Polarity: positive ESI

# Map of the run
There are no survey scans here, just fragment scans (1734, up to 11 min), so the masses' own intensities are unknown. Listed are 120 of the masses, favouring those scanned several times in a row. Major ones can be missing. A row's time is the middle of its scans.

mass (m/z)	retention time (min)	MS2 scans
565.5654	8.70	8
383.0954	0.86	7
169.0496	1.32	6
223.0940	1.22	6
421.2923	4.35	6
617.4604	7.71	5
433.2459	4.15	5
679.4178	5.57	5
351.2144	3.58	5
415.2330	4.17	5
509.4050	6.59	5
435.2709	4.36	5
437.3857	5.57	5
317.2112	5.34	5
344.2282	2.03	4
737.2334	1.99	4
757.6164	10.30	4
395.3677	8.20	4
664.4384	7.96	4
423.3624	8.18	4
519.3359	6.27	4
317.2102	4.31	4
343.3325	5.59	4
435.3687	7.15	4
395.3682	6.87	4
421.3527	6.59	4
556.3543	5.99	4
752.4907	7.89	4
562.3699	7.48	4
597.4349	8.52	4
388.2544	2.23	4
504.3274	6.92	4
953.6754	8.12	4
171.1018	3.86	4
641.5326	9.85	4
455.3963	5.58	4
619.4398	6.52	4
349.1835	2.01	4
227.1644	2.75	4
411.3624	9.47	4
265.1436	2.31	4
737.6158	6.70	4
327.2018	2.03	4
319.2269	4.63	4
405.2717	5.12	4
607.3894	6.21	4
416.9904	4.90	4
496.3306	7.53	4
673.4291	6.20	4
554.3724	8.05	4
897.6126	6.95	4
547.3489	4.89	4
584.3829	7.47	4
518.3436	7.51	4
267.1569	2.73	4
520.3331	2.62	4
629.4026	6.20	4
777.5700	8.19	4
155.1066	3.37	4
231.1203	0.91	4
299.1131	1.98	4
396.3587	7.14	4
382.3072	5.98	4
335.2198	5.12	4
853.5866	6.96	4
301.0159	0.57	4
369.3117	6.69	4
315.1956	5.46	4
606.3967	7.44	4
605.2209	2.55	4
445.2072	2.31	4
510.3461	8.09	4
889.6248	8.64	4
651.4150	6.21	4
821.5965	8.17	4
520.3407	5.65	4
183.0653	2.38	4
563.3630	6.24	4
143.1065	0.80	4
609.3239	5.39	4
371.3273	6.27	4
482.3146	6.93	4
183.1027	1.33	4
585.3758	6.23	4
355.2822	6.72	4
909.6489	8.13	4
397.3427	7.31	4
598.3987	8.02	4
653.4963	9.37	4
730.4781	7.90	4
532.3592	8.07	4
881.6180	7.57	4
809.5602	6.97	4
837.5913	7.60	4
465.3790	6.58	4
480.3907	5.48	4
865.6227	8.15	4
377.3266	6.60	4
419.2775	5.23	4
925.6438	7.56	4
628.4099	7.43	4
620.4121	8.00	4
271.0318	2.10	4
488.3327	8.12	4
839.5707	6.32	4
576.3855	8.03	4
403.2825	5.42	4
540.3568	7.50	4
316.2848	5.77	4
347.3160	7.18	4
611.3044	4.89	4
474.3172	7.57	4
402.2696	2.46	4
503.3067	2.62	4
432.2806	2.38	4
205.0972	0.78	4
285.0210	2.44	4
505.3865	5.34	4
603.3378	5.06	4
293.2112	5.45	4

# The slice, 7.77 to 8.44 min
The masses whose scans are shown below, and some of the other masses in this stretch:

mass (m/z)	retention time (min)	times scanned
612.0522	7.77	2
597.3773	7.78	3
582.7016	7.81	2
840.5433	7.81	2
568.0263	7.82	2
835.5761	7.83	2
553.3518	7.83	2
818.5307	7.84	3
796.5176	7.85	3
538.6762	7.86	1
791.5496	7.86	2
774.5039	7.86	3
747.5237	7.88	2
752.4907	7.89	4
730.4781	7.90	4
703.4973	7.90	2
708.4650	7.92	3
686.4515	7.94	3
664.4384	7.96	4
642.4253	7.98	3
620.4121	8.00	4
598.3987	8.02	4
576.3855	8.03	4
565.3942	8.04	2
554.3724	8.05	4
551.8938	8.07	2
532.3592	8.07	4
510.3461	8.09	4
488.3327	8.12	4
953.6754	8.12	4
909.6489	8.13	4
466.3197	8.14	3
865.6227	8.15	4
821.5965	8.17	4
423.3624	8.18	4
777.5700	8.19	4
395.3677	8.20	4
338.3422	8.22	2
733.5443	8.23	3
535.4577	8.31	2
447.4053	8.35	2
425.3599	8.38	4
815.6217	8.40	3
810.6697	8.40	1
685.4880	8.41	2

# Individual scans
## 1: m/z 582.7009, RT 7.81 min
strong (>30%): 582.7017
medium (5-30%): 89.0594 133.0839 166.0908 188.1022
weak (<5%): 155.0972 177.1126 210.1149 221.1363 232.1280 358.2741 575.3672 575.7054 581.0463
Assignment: By mass alone: 89.0594 C4H9O2+. Commonly read as 89.0594 (polyethylene glycol unit), though other structures fit.

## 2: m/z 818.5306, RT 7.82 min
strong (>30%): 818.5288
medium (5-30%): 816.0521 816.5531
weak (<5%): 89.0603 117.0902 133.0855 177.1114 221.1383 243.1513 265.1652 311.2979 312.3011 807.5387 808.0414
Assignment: Best ion formula, uncertain: C46H77NO9P+. This scan alone may not settle the call.

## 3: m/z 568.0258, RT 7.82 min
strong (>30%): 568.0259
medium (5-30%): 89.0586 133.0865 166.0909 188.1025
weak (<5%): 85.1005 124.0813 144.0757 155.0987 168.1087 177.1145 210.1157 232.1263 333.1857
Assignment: By mass alone: 85.1005 C6H13+.

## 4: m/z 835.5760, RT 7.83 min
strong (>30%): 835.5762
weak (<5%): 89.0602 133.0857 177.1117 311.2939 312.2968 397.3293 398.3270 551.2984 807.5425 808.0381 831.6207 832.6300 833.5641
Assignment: Best ion formula, uncertain: C42H84NaO14+. Another ion of the same compound would help confirm this.

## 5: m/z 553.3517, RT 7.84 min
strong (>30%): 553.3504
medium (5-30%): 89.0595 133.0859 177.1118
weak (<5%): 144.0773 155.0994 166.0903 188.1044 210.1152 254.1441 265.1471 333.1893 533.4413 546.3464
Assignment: Best ion formula, uncertain: C32H50NaO6+. This scan alone may not settle the call.

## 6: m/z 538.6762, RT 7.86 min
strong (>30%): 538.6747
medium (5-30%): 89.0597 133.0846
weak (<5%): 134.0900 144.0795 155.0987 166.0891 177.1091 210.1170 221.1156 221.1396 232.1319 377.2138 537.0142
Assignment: By mass alone: 89.0597 C4H9O2+. Commonly read as 89.0597 (polyethylene glycol unit), though other structures fit.

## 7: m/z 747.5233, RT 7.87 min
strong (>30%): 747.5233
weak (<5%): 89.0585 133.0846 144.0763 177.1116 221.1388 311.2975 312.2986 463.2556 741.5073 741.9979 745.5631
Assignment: Best ion formula, uncertain: C38H76NaO12+. This scan alone may not settle the call.

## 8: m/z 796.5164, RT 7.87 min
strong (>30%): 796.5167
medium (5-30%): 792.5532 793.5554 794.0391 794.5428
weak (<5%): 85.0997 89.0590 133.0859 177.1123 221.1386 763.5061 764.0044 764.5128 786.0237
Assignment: By mass alone: 89.0590 C4H9O2+.

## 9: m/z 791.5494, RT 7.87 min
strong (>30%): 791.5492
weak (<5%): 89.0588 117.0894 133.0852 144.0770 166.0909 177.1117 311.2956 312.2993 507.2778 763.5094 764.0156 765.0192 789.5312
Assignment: The ion is C40H80NaO13+. Another ion of the same compound would help confirm this.

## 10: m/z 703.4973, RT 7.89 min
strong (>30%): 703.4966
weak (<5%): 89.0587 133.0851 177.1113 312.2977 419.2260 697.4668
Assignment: Likely formula C36H72O11 ([M+Na]+, ion C36H72NaO11+). This scan alone may not settle the call.
Annotated peaks: 89.0587 C4H9O2+; 419.2260 C18H36NaO9+; 703.4966 C36H72NaO11+ (precursor)
Structure candidates for C36H72O11 [M+Na]+, most likely first: CCCCCCCCCCCCCCCCCC(=O)OCCOCCOCCOCCOCCOCCOCCOCCOCCO: 0.35; none of these: 0.65

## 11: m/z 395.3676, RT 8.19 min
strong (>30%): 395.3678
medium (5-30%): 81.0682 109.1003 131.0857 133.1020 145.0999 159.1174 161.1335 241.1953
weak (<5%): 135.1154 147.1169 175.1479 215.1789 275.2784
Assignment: Best ion formula, uncertain: C29H47+. This scan alone may not settle the call.

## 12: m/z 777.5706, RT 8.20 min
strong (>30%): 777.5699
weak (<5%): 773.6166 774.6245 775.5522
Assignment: Best ion formula, uncertain: C40H82NaO12+. Another ion of the same compound would help confirm this.

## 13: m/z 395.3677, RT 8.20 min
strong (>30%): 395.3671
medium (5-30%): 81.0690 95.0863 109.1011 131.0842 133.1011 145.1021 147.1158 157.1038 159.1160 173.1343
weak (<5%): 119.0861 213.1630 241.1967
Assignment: The ion is C29H47+. This scan alone may not settle the call.
Annotated peaks: 81.0690 C6H9+; 95.0863 C7H11+; 109.1011 C8H13+; 119.0861 C9H11+; 147.1158 C11H15+; 159.1160 C12H15+; 213.1630 C16H21+; 395.3671 C29H47+ (precursor)

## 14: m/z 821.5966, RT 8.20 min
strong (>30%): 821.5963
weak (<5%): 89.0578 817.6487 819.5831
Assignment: Best ion formula, uncertain: C42H86NaO13+. Another ion of the same compound would help confirm this.

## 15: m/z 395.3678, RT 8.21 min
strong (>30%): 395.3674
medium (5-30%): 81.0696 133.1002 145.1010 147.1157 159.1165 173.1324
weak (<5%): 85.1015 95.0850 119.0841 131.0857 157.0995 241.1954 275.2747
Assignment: Best ion formula, uncertain: C29H47+.
Annotated peaks: 81.0696 C6H9+; 85.1015 C6H13+; 95.0850 C7H11+; 131.0857 C10H11+; 145.1010 C11H13+; 147.1157 C11H15+; 159.1165 C12H15+; 173.1324 C13H17+; 241.1954 C18H25+; 395.3674 C29H47+ (precursor)
Structure candidates, most likely first: Ikshusterol, CCC(CCC(C)C1CCC2C3C(O)C=C4CC(O)CCC4(C)C3CCC12C)C(C)C as [M+H-2H2O]+: 0.19; Stigmast-4-ene-3,6-diol, CCC(CCC(C)C1CCC2C3CC(O)C4=CC(O)CCC4(C)C3CCC12C)C(C)C as [M+H-2H2O]+: 0.04; CCC(CCC(C)C1CCC2C3C=CC4=CC=CCC4(C)C3CCC12C)C(C)C as [M+H]+: 0.04; none of these: 0.73

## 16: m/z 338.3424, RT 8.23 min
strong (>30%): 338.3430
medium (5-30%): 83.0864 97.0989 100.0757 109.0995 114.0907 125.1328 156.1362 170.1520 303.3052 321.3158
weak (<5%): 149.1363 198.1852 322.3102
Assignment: A weak lead: FA 22:1 amide, C22H43NO, [M+H]+.

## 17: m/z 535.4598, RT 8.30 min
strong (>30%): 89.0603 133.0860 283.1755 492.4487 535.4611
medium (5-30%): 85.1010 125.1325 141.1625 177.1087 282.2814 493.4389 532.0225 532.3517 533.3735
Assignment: By mass alone: 125.1325 C9H17+, 89.0603 C4H9O2+, 85.1010 C6H13+. Commonly read as 89.0603 (polyethylene glycol unit), though other structures fit.

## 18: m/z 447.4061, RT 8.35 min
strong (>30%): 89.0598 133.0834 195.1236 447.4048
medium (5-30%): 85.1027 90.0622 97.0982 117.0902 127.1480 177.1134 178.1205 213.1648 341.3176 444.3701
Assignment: Likely formula C26H54O5 ([M+H]+, ion C26H55O5+).

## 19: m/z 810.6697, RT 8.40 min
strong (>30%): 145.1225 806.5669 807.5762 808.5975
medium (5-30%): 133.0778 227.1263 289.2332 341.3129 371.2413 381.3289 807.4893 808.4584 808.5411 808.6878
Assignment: By mass alone: 145.1225 C8H17O2+.

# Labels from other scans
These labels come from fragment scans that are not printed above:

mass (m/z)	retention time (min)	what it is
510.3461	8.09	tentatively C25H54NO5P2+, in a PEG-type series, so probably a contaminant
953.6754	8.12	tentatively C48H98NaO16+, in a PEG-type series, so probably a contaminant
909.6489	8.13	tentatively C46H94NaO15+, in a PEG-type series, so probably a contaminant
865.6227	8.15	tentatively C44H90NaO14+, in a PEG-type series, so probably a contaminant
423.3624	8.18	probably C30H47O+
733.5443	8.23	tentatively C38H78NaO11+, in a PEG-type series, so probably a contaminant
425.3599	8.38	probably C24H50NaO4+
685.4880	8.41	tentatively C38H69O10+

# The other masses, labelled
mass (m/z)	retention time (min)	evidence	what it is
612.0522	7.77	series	likely a PEG-type polymer or detergent, one of a series 44.026 Da apart in neutral mass
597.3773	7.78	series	likely a PEG-type polymer or detergent, one of a series 44.026 Da apart in neutral mass
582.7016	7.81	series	likely a PEG-type polymer or detergent, one of a series 44.026 Da apart in neutral mass
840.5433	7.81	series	likely a PEG-type polymer or detergent, one of a series 44.026 Da apart in neutral mass
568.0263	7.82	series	likely a PEG-type polymer or detergent, one of a series 44.026 Da apart in neutral mass
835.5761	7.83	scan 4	tentatively C42H84NaO14+
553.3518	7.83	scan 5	tentatively C32H50NaO6+, in a PEG-type series, so probably a contaminant
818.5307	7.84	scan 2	tentatively C46H77NO9P+, in a PEG-type series, so probably a contaminant
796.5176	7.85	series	likely a PEG-type polymer or detergent, one of a series 44.026 Da apart in neutral mass
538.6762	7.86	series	likely a PEG-type polymer or detergent, one of a series 44.026 Da apart in neutral mass
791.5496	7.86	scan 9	probably C40H80NaO13+
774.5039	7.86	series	likely a PEG-type polymer or detergent, one of a series 44.026 Da apart in neutral mass
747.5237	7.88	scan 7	tentatively C38H76NaO12+
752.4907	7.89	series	likely a PEG-type polymer or detergent, one of a series 44.026 Da apart in neutral mass
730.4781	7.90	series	likely a PEG-type polymer or detergent, one of a series 44.026 Da apart in neutral mass
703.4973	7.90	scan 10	probably C36H72O11 [M+Na]+
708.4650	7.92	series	likely a PEG-type polymer or detergent, one of a series 44.026 Da apart in neutral mass
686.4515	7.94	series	likely a PEG-type polymer or detergent, one of a series 44.026 Da apart in neutral mass
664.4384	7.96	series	likely a PEG-type polymer or detergent, one of a series 44.026 Da apart in neutral mass
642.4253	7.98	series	likely a PEG-type polymer or detergent, one of a series 44.026 Da apart in neutral mass
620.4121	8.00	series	likely a PEG-type polymer or detergent, one of a series 44.026 Da apart in neutral mass
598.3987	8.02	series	likely a PEG-type polymer or detergent, one of a series 44.026 Da apart in neutral mass
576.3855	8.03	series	likely a PEG-type polymer or detergent, one of a series 44.026 Da apart in neutral mass
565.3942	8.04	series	likely a PEG-type polymer or detergent, one of a series 44.026 Da apart in neutral mass
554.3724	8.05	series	likely a PEG-type polymer or detergent, one of a series 44.026 Da apart in neutral mass
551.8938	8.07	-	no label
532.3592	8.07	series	likely a PEG-type polymer or detergent, one of a series 44.026 Da apart in neutral mass
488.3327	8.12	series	likely a PEG-type polymer or detergent, one of a series 44.026 Da apart in neutral mass
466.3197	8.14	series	likely a PEG-type polymer or detergent, one of a series 44.026 Da apart in neutral mass
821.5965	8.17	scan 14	tentatively C42H86NaO13+, in a PEG-type series, so probably a contaminant
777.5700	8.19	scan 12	tentatively C40H82NaO12+, in a PEG-type series, so probably a contaminant
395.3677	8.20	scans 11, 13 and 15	tentatively C29H47+
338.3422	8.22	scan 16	tentatively FA 22:1 amide, C22H43NO [M+H]+, usually a lab contaminant
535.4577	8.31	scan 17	no label
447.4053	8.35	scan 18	probably C26H54O5 [M+H]+
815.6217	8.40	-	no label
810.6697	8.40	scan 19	no label